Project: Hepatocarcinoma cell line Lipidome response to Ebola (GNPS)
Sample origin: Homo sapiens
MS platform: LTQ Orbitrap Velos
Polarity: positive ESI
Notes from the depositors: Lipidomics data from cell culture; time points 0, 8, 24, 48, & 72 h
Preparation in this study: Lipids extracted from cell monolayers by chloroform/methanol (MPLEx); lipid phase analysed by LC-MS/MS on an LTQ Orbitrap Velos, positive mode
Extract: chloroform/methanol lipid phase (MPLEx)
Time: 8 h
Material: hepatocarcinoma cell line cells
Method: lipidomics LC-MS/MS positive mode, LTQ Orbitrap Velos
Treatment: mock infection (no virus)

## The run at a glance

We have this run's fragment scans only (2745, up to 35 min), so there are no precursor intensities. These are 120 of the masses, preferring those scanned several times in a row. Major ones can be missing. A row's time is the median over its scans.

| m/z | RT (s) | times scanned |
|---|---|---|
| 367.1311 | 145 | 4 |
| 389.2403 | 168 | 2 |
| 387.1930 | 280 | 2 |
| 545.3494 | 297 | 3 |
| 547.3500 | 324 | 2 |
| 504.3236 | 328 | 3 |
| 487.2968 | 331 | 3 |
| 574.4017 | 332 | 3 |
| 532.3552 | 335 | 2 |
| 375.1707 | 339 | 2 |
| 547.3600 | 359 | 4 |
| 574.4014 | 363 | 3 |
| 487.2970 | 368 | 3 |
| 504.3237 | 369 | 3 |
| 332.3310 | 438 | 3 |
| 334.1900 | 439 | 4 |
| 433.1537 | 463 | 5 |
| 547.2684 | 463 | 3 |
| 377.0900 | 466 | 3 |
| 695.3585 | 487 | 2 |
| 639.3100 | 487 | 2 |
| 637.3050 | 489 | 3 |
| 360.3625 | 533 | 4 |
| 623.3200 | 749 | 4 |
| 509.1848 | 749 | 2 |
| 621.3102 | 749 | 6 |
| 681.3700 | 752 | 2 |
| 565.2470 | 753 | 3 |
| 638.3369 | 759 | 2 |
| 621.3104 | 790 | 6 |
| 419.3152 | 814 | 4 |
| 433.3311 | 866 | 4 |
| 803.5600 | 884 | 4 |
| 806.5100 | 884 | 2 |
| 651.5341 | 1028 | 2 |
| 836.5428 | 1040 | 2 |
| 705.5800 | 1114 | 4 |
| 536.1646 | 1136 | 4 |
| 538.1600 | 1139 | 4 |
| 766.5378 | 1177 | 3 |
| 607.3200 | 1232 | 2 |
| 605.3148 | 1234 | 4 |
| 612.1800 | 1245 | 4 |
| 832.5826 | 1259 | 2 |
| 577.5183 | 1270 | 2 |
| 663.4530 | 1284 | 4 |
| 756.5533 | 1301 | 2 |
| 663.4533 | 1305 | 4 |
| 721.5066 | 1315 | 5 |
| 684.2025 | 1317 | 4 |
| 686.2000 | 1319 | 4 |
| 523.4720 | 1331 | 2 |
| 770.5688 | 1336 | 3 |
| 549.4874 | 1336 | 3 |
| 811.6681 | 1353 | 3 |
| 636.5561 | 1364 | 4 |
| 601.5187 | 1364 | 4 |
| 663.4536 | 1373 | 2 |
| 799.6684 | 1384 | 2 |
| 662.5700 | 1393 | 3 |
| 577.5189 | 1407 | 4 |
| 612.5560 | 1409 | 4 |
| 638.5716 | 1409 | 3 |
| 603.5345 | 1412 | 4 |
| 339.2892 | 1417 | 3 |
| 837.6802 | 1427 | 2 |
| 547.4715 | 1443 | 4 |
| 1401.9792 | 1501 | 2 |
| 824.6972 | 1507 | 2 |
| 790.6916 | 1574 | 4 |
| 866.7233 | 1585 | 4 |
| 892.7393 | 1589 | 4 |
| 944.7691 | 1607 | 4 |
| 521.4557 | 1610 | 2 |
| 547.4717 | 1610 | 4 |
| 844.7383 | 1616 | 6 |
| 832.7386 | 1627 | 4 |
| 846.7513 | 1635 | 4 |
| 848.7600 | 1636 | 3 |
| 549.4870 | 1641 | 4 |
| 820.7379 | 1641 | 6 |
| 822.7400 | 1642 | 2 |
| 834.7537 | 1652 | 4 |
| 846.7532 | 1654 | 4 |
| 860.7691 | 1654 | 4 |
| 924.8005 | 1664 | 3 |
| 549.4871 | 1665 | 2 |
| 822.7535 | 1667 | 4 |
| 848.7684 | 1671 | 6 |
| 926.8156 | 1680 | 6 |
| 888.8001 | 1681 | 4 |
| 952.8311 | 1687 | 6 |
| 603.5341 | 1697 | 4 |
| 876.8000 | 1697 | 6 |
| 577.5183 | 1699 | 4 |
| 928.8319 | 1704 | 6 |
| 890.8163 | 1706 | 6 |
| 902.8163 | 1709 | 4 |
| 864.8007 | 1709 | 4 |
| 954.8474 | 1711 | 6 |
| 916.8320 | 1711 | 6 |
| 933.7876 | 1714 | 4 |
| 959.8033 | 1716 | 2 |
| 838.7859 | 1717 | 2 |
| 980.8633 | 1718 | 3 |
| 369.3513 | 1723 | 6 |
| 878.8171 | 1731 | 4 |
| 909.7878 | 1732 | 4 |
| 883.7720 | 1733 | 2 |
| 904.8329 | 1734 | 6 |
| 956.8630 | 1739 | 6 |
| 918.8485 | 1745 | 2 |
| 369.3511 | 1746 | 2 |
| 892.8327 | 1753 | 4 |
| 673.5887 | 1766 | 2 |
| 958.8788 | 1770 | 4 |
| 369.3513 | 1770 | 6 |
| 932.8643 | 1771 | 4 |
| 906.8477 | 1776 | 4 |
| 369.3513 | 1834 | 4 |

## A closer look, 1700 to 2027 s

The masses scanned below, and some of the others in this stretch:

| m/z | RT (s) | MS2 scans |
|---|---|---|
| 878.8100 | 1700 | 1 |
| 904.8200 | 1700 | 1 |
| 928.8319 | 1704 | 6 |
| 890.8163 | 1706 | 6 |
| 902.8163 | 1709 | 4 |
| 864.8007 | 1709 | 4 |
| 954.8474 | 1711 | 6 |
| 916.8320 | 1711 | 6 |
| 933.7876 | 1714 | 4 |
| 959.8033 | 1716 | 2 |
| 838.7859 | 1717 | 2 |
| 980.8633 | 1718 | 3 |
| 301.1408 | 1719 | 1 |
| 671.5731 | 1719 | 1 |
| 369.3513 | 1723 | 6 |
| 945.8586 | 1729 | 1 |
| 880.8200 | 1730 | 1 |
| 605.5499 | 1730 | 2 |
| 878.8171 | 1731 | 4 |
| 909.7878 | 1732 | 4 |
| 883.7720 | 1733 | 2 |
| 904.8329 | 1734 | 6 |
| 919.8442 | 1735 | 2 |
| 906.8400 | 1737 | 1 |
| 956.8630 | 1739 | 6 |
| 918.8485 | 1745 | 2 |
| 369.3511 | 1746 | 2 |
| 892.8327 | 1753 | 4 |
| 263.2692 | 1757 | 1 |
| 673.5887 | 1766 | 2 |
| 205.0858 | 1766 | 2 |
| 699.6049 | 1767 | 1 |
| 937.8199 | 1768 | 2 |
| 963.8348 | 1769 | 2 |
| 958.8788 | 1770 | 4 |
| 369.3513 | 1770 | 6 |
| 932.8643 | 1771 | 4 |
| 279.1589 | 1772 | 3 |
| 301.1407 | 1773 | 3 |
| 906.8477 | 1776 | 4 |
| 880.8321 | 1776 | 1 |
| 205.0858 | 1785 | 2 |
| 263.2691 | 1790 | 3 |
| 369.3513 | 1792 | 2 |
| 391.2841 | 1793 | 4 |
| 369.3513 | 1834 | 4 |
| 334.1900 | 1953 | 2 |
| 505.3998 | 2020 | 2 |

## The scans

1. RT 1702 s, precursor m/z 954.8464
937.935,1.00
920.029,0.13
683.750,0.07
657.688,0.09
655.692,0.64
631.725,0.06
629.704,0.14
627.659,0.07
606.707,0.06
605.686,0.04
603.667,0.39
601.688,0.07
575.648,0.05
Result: Best ion formula, uncertain: C61H112NO6+. This scan alone may not settle the call.

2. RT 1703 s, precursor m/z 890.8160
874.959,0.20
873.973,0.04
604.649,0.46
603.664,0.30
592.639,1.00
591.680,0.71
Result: Best ion formula, uncertain: C56H108NO6+. Confidence 0.82.
Peak formulas, by exact mass: 591.680 C42H87+ | 592.639 C40H82NO+

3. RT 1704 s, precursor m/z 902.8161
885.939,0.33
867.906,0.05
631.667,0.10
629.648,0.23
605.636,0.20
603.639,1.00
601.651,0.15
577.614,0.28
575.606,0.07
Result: Ion formula C57H108NO6+; adduct and structure open.

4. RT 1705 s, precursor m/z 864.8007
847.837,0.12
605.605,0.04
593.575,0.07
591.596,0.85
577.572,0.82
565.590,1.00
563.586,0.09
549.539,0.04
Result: Best ion formula, uncertain: C54H106NO6+. This scan alone may not settle the call.

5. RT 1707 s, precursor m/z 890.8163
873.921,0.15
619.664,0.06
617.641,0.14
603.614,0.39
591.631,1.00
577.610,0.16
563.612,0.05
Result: Ion formula C56H108NO6+; adduct and structure open. Confidence 0.98. Likely class: Glycerolipids. This scan alone may not settle the call.
Peak formulas, by exact mass: 563.612 C39H79O+

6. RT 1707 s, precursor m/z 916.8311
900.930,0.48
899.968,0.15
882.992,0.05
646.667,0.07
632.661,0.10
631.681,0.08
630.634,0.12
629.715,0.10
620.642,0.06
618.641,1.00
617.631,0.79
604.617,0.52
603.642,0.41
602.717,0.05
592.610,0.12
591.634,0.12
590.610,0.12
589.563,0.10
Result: Best ion formula, uncertain: C58H110NO6+.

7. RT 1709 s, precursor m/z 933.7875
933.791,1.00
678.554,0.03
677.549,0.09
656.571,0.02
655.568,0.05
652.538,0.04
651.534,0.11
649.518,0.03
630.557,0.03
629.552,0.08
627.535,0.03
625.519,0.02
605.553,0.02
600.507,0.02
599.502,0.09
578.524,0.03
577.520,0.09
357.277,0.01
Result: C59H106NaO6+; most likely C59H106O6 as [M+Na]+. No structure assigned. Confidence 0.87. Likely class: Glycerolipids.
Peak formulas, by exact mass: 357.277 C22H38NaO2+ | 577.520 C37H69O4+ | 605.553 C39H73O4+ | 629.552 C41H73O4+ | 649.518 C41H70NaO4+ | 655.568 C43H75O4+ | 677.549 C43H74NaO4+ | 933.791 C59H106NaO6+ (precursor)

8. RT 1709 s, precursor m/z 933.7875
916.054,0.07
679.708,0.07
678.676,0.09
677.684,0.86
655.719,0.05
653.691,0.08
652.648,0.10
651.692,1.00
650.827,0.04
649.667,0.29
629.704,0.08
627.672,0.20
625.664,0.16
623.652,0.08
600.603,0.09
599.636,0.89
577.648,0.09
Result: Best ion formula, uncertain: C59H106NaO6+. This scan alone may not settle the call.

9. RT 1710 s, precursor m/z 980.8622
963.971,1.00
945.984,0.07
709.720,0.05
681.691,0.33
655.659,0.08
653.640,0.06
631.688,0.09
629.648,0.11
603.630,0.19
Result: Best ion formula, uncertain: C63H114NO6+. Some main peaks are unassigned, so the spectrum may be mixed.

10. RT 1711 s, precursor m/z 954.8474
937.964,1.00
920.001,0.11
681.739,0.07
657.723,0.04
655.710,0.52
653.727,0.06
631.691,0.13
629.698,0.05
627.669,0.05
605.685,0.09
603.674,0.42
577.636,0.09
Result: Best ion formula, uncertain: C61H112NO6+. Some main peaks are unassigned, so the spectrum may be mixed.

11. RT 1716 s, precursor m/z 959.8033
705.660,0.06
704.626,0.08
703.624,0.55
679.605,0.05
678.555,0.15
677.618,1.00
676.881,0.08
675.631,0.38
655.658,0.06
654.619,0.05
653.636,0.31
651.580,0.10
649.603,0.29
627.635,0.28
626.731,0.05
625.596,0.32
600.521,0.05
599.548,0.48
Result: Best ion formula, uncertain: C61H108NaO6+. This ion alone may not settle the call.

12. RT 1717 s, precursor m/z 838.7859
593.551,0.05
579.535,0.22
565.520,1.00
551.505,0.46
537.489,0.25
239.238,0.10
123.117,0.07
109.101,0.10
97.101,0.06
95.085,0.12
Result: Level 3: TG 49:0 | C52H100O6 | [M+NH4]+. Only the total of carbons and double bonds is known.
Peak formulas, by exact mass: 95.085 C7H11+ | 97.101 C7H13+ | 109.101 C8H13+ | 123.117 C9H15+ | 239.238 C16H31O+ | 537.489 C34H65O4+ | 551.505 C35H67O4+ | 565.520 C36H69O4+ | 579.535 C37H71O4+ | 593.551 C38H73O4+

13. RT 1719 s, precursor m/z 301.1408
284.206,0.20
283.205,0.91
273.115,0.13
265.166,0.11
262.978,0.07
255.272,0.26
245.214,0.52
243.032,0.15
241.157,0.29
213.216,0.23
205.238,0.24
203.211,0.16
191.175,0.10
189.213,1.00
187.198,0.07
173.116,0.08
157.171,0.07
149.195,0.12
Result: Ion formula C16H22NaO4+; adduct and structure open. This ion alone may not settle the call. Some main peaks are unassigned, so the spectrum may be mixed.

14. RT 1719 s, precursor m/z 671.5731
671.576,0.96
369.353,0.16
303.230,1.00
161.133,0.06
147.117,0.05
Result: C45H76O2, [M+Na]+: CE 18:2 or an isomer (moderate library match). Class: cholesteryl ester.
Peak formulas, by exact mass: 161.133 C12H17+ | 303.230 C18H32NaO2+ | 369.353 C27H45+ | 671.576 C45H76NaO2+ (precursor)

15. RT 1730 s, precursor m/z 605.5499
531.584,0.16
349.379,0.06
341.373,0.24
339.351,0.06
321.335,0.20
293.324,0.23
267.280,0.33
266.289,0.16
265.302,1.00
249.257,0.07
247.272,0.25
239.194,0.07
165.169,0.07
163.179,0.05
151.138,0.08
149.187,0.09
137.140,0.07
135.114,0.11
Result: Best ion formula, uncertain: C39H73O4+.

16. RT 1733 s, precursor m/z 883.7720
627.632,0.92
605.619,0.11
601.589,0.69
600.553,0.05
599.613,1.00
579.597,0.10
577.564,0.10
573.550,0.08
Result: C55H104NaO6+; most likely C55H104O6 as [M+Na]+. No structure assigned. Confidence 0.92. Likely class: Glycerolipids. This scan alone may not settle the call.
Peak formulas, by exact mass: 601.589 C39H78NaO2+ | 627.632 C40H83O4+

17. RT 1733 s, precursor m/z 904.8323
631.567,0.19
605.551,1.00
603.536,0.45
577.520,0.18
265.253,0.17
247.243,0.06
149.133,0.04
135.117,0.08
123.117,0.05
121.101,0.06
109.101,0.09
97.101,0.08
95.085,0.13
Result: triacylglycerol; TG 54:2; C57H106O6; [M+NH4]+. Sum composition; the individual chains are not resolved.
Peak formulas, by exact mass: 95.085 C7H11+ | 97.101 C7H13+ | 109.101 C8H13+ | 121.101 C9H13+ | 123.117 C9H15+ | 135.117 C10H15+ | 149.133 C11H17+ | 247.243 C18H31+ | 265.253 C18H33O+ | 577.520 C37H69O4+ | 603.536 C39H71O4+ | 605.551 C39H73O4+ | 631.567 C41H75O4+

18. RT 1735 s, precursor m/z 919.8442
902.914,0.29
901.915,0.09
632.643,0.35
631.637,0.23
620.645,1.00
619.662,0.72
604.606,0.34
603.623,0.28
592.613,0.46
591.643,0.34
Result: Best ion formula, uncertain: C57H111N2O6+. This ion alone may not settle the call. Confidence 0.73.
Peak formulas, by exact mass: 591.643 C41H83O+

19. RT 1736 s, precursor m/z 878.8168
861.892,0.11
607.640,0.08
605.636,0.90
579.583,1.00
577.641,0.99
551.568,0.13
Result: Elutes with scan 16, and together they fit one molecule, C55H104O6, as [M+Na]+ there and [M+NH4]+ here. The ion is then C55H108NO6+.

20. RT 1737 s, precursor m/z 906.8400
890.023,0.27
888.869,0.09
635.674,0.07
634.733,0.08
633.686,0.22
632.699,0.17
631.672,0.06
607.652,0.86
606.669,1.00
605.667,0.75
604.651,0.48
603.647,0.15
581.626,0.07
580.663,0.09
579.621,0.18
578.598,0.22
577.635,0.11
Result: Best ion formula, uncertain: C57H110NO6+. The selected precursor is its M+2 isotope peak.

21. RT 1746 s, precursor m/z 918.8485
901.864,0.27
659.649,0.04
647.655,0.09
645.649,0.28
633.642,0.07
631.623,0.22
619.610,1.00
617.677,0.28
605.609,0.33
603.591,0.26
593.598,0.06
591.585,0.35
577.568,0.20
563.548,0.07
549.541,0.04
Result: Best ion formula, uncertain: C58H112NO6+.

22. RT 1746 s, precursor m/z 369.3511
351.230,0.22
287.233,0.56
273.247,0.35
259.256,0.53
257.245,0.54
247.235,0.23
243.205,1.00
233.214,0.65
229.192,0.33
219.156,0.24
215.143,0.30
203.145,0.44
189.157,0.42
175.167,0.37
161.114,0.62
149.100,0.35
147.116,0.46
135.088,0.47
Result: Best ion formula, uncertain: C27H45+. This scan alone may not settle the call. Some main peaks are unassigned, so the spectrum may be mixed.

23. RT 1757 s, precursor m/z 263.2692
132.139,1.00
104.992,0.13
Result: Best ion formula, uncertain: C14H35N2O2+. Confidence 0.74.
Peak formulas, by exact mass: 132.139 C7H18NO+

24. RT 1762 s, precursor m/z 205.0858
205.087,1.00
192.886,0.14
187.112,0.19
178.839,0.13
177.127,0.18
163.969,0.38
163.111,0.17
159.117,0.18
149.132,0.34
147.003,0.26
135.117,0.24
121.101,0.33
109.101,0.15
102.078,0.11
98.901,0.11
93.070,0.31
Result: Ion formula C12H13O3+; adduct and structure open. This scan alone may not settle the call.

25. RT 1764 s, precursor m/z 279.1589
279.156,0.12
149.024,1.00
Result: C16H23O4+; most likely C16H22O4 as [M+H]+. No structure assigned. Confidence 0.84. Likely class: Benzene and substituted derivatives.
Peak formulas, by exact mass: 149.024 C8H5O3+
Candidates for C16H22O4 [M+H]+, with the chance of each: Dibutyl phthalate, CCCCOC(=O)c1ccccc1C(=O)OCCCC 0.29 | Diisobutyl phthalate, CC(C)COC(=O)c1ccccc1C(=O)OCC(C)C 0.08 | Octyl hydrogen phthalate, CCCCCCCCOC(=O)c1ccccc1C(=O)O 0.07 | 2-Methyl butyl propyl phthalate, CCCOC(=O)c1ccccc1C(=O)OCC(C)CC 0.03 | something else 0.53

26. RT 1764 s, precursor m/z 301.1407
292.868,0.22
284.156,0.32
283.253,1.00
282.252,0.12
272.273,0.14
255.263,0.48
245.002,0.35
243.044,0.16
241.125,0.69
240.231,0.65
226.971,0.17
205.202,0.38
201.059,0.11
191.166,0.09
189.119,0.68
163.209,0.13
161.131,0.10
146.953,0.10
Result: Best ion formula, uncertain: C16H22NaO4+.

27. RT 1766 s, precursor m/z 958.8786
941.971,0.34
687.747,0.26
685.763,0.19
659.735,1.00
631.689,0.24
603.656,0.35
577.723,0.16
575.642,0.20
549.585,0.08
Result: Ion formula C61H116NO6+; adduct and structure open. This scan alone may not settle the call.

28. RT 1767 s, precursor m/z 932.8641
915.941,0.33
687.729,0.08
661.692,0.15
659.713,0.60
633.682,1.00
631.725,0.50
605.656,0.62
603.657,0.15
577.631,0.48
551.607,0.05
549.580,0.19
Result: Best ion formula, uncertain: C59H114NO6+. This scan alone may not settle the call.

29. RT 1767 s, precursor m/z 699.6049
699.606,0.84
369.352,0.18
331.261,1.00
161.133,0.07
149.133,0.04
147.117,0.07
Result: Probably CE 20:2, C47H80O2, as [M+Na]+. Confidence 0.71.
Peak formulas, by exact mass: 147.117 C11H15+ | 149.133 C11H17+ | 161.133 C12H17+ | 331.261 C20H36NaO2+ | 369.352 C27H45+ | 699.606 C47H80NaO2+ (precursor)

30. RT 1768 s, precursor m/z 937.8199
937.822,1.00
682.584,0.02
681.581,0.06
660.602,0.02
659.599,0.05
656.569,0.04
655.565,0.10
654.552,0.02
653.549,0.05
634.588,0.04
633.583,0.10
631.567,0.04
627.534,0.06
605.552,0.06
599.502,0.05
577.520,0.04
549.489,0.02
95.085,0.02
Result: C59H110NaO6+; most likely C59H110O6 as [M+Na]+. No structure assigned. Confidence 0.90. Likely class: Glycerolipids.
Peak formulas, by exact mass: 95.085 C7H11+ | 549.489 C35H65O4+ | 577.520 C37H69O4+ | 605.552 C39H73O4+ | 631.567 C41H75O4+ | 633.583 C41H77O4+ | 653.549 C41H74NaO4+ | 659.599 C43H79O4+ | 681.581 C43H78NaO4+ | 937.822 C59H110NaO6+ (precursor)

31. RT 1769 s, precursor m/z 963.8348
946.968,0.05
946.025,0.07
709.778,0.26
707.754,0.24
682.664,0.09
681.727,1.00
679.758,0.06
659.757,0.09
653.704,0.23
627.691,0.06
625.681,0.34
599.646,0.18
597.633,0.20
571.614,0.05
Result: Best ion formula, uncertain: C61H112NaO6+.

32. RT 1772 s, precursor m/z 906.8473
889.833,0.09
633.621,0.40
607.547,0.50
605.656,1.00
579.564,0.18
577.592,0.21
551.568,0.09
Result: Best ion formula, uncertain: C57H112NO6+. This scan alone may not settle the call.

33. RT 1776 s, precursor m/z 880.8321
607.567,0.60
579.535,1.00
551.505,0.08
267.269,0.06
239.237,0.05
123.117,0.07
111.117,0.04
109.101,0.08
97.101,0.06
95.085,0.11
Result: Level 3: TG 52:0 | C55H106O6 | [M+NH4]+.
Peak formulas, by exact mass: 95.085 C7H11+ | 97.101 C7H13+ | 109.101 C8H13+ | 111.117 C8H15+ | 123.117 C9H15+ | 239.237 C16H31O+ | 267.269 C18H35O+ | 551.505 C35H67O4+ | 579.535 C37H71O4+ | 607.567 C39H75O4+

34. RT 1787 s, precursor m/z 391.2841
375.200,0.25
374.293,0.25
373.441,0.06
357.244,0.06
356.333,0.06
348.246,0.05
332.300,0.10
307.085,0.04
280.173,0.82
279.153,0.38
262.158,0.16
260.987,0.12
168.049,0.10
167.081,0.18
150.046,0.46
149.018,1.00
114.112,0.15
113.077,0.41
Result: Best ion formula, uncertain: C24H39O4+. Some main peaks are unassigned, so the spectrum may be mixed.

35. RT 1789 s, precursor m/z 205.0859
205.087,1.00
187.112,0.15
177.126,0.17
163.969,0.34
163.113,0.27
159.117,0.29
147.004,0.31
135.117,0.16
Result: Best ion formula, uncertain: C12H13O3+. This scan alone may not settle the call.

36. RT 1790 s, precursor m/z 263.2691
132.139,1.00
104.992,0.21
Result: Best ion formula, uncertain: C14H35N2O2+. Confidence 0.74.
Peak formulas, by exact mass: 132.139 C7H18NO+

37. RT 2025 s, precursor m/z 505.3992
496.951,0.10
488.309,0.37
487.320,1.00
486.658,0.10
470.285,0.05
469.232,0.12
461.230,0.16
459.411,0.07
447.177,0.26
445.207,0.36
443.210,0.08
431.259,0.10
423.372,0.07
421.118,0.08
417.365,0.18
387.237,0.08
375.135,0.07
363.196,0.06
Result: Best ion formula, uncertain: C30H53N2O4+. This scan alone may not settle the call. Some main peaks are unassigned, so the spectrum may be mixed.

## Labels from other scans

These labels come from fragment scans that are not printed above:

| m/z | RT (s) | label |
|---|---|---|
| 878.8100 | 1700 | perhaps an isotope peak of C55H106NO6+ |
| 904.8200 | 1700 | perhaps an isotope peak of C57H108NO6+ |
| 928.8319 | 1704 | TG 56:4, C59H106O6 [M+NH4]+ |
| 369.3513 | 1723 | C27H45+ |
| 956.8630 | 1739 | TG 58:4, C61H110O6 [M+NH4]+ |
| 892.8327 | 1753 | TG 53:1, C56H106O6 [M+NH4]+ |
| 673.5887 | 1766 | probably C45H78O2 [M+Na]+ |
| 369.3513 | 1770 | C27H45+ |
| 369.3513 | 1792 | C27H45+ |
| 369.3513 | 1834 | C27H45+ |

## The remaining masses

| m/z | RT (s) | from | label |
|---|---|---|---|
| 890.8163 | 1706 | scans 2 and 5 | tentatively C56H108NO6+ |
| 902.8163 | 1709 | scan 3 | probably C57H108NO6+ |
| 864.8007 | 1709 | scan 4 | tentatively C54H106NO6+ |
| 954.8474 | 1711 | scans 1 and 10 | tentatively C61H112NO6+ |
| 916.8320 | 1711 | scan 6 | tentatively C58H110NO6+ |
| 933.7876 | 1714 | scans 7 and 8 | probably C59H106O6 [M+Na]+ |
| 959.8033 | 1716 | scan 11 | tentatively C61H108NaO6+ |
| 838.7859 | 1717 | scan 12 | TG 49:0, C52H100O6 [M+NH4]+ |
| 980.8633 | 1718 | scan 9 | tentatively C63H114NO6+ (the spectrum may be mixed) |
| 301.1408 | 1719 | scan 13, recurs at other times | probably C16H22NaO4+ (the spectrum may be mixed) (perhaps background, or a peak's tail) |
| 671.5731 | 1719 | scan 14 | tentatively CE 18:2 or an isomer, C45H76O2 [M+Na]+ |
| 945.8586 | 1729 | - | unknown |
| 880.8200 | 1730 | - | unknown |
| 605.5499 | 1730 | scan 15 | tentatively C39H73O4+ |
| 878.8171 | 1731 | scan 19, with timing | probably [M+NH4]+ of the molecule that gives 883.7720 (C55H104O6) |
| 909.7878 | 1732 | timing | probably [M+Na]+ of the molecule that gives 904.8329 (TG 54:2) |
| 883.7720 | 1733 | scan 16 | probably C55H104O6 [M+Na]+ |
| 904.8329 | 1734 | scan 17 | TG 54:2, C57H106O6 [M+NH4]+ |
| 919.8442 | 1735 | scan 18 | tentatively C57H111N2O6+ |
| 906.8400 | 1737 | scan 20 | perhaps an isotope peak of C57H110NO6+ |
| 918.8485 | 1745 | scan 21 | tentatively C58H112NO6+ |
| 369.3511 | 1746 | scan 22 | tentatively C27H45+ (the spectrum may be mixed) |
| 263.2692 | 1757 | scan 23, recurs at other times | tentatively C14H35N2O2+ (perhaps background, or a peak's tail) |
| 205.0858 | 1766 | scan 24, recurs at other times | probably C12H13O3+ (perhaps background, or a peak's tail) |
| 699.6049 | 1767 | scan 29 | likely CE 20:2, C47H80O2 [M+Na]+ |
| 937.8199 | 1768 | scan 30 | probably C59H110O6 [M+Na]+ |
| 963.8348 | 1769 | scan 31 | tentatively C61H112NaO6+ |
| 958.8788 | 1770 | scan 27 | probably C61H116NO6+ |
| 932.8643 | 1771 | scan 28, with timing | probably [M+NH4]+ of the molecule that gives 937.8199 (C59H110O6) |
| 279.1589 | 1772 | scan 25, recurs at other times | probably C16H22O4 [M+H]+ (perhaps background, or a peak's tail) |
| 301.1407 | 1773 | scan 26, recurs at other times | tentatively C16H22NaO4+ (perhaps background, or a peak's tail) |
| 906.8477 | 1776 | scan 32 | tentatively C57H112NO6+ |
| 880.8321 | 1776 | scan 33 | TG 52:0, C55H106O6 [M+NH4]+ |
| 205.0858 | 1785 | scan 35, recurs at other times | tentatively C12H13O3+ (perhaps background, or a peak's tail) |
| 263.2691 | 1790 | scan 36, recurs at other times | tentatively C14H35N2O2+ (perhaps background, or a peak's tail) |
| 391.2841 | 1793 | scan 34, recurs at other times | tentatively C24H39O4+ (the spectrum may be mixed) (perhaps background, or a peak's tail) |
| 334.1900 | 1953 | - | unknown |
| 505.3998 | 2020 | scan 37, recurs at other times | tentatively C30H53N2O4+ (the spectrum may be mixed) (perhaps background, or a peak's tail) |

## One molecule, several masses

- At 1733 s, 2 masses probably come from one molecule, C55H104O6: 883.7720 [M+Na]+ and 878.8171 [M+NH4]+.
- At 1734 s, 2 masses probably come from one molecule, TG 54:2 (C57H106O6): 904.8329 [M+NH4]+ and 909.7878 [M+Na]+.
- At 1768 s, 2 masses probably come from one molecule, C59H110O6: 937.8199 [M+Na]+ and 932.8643 [M+NH4]+.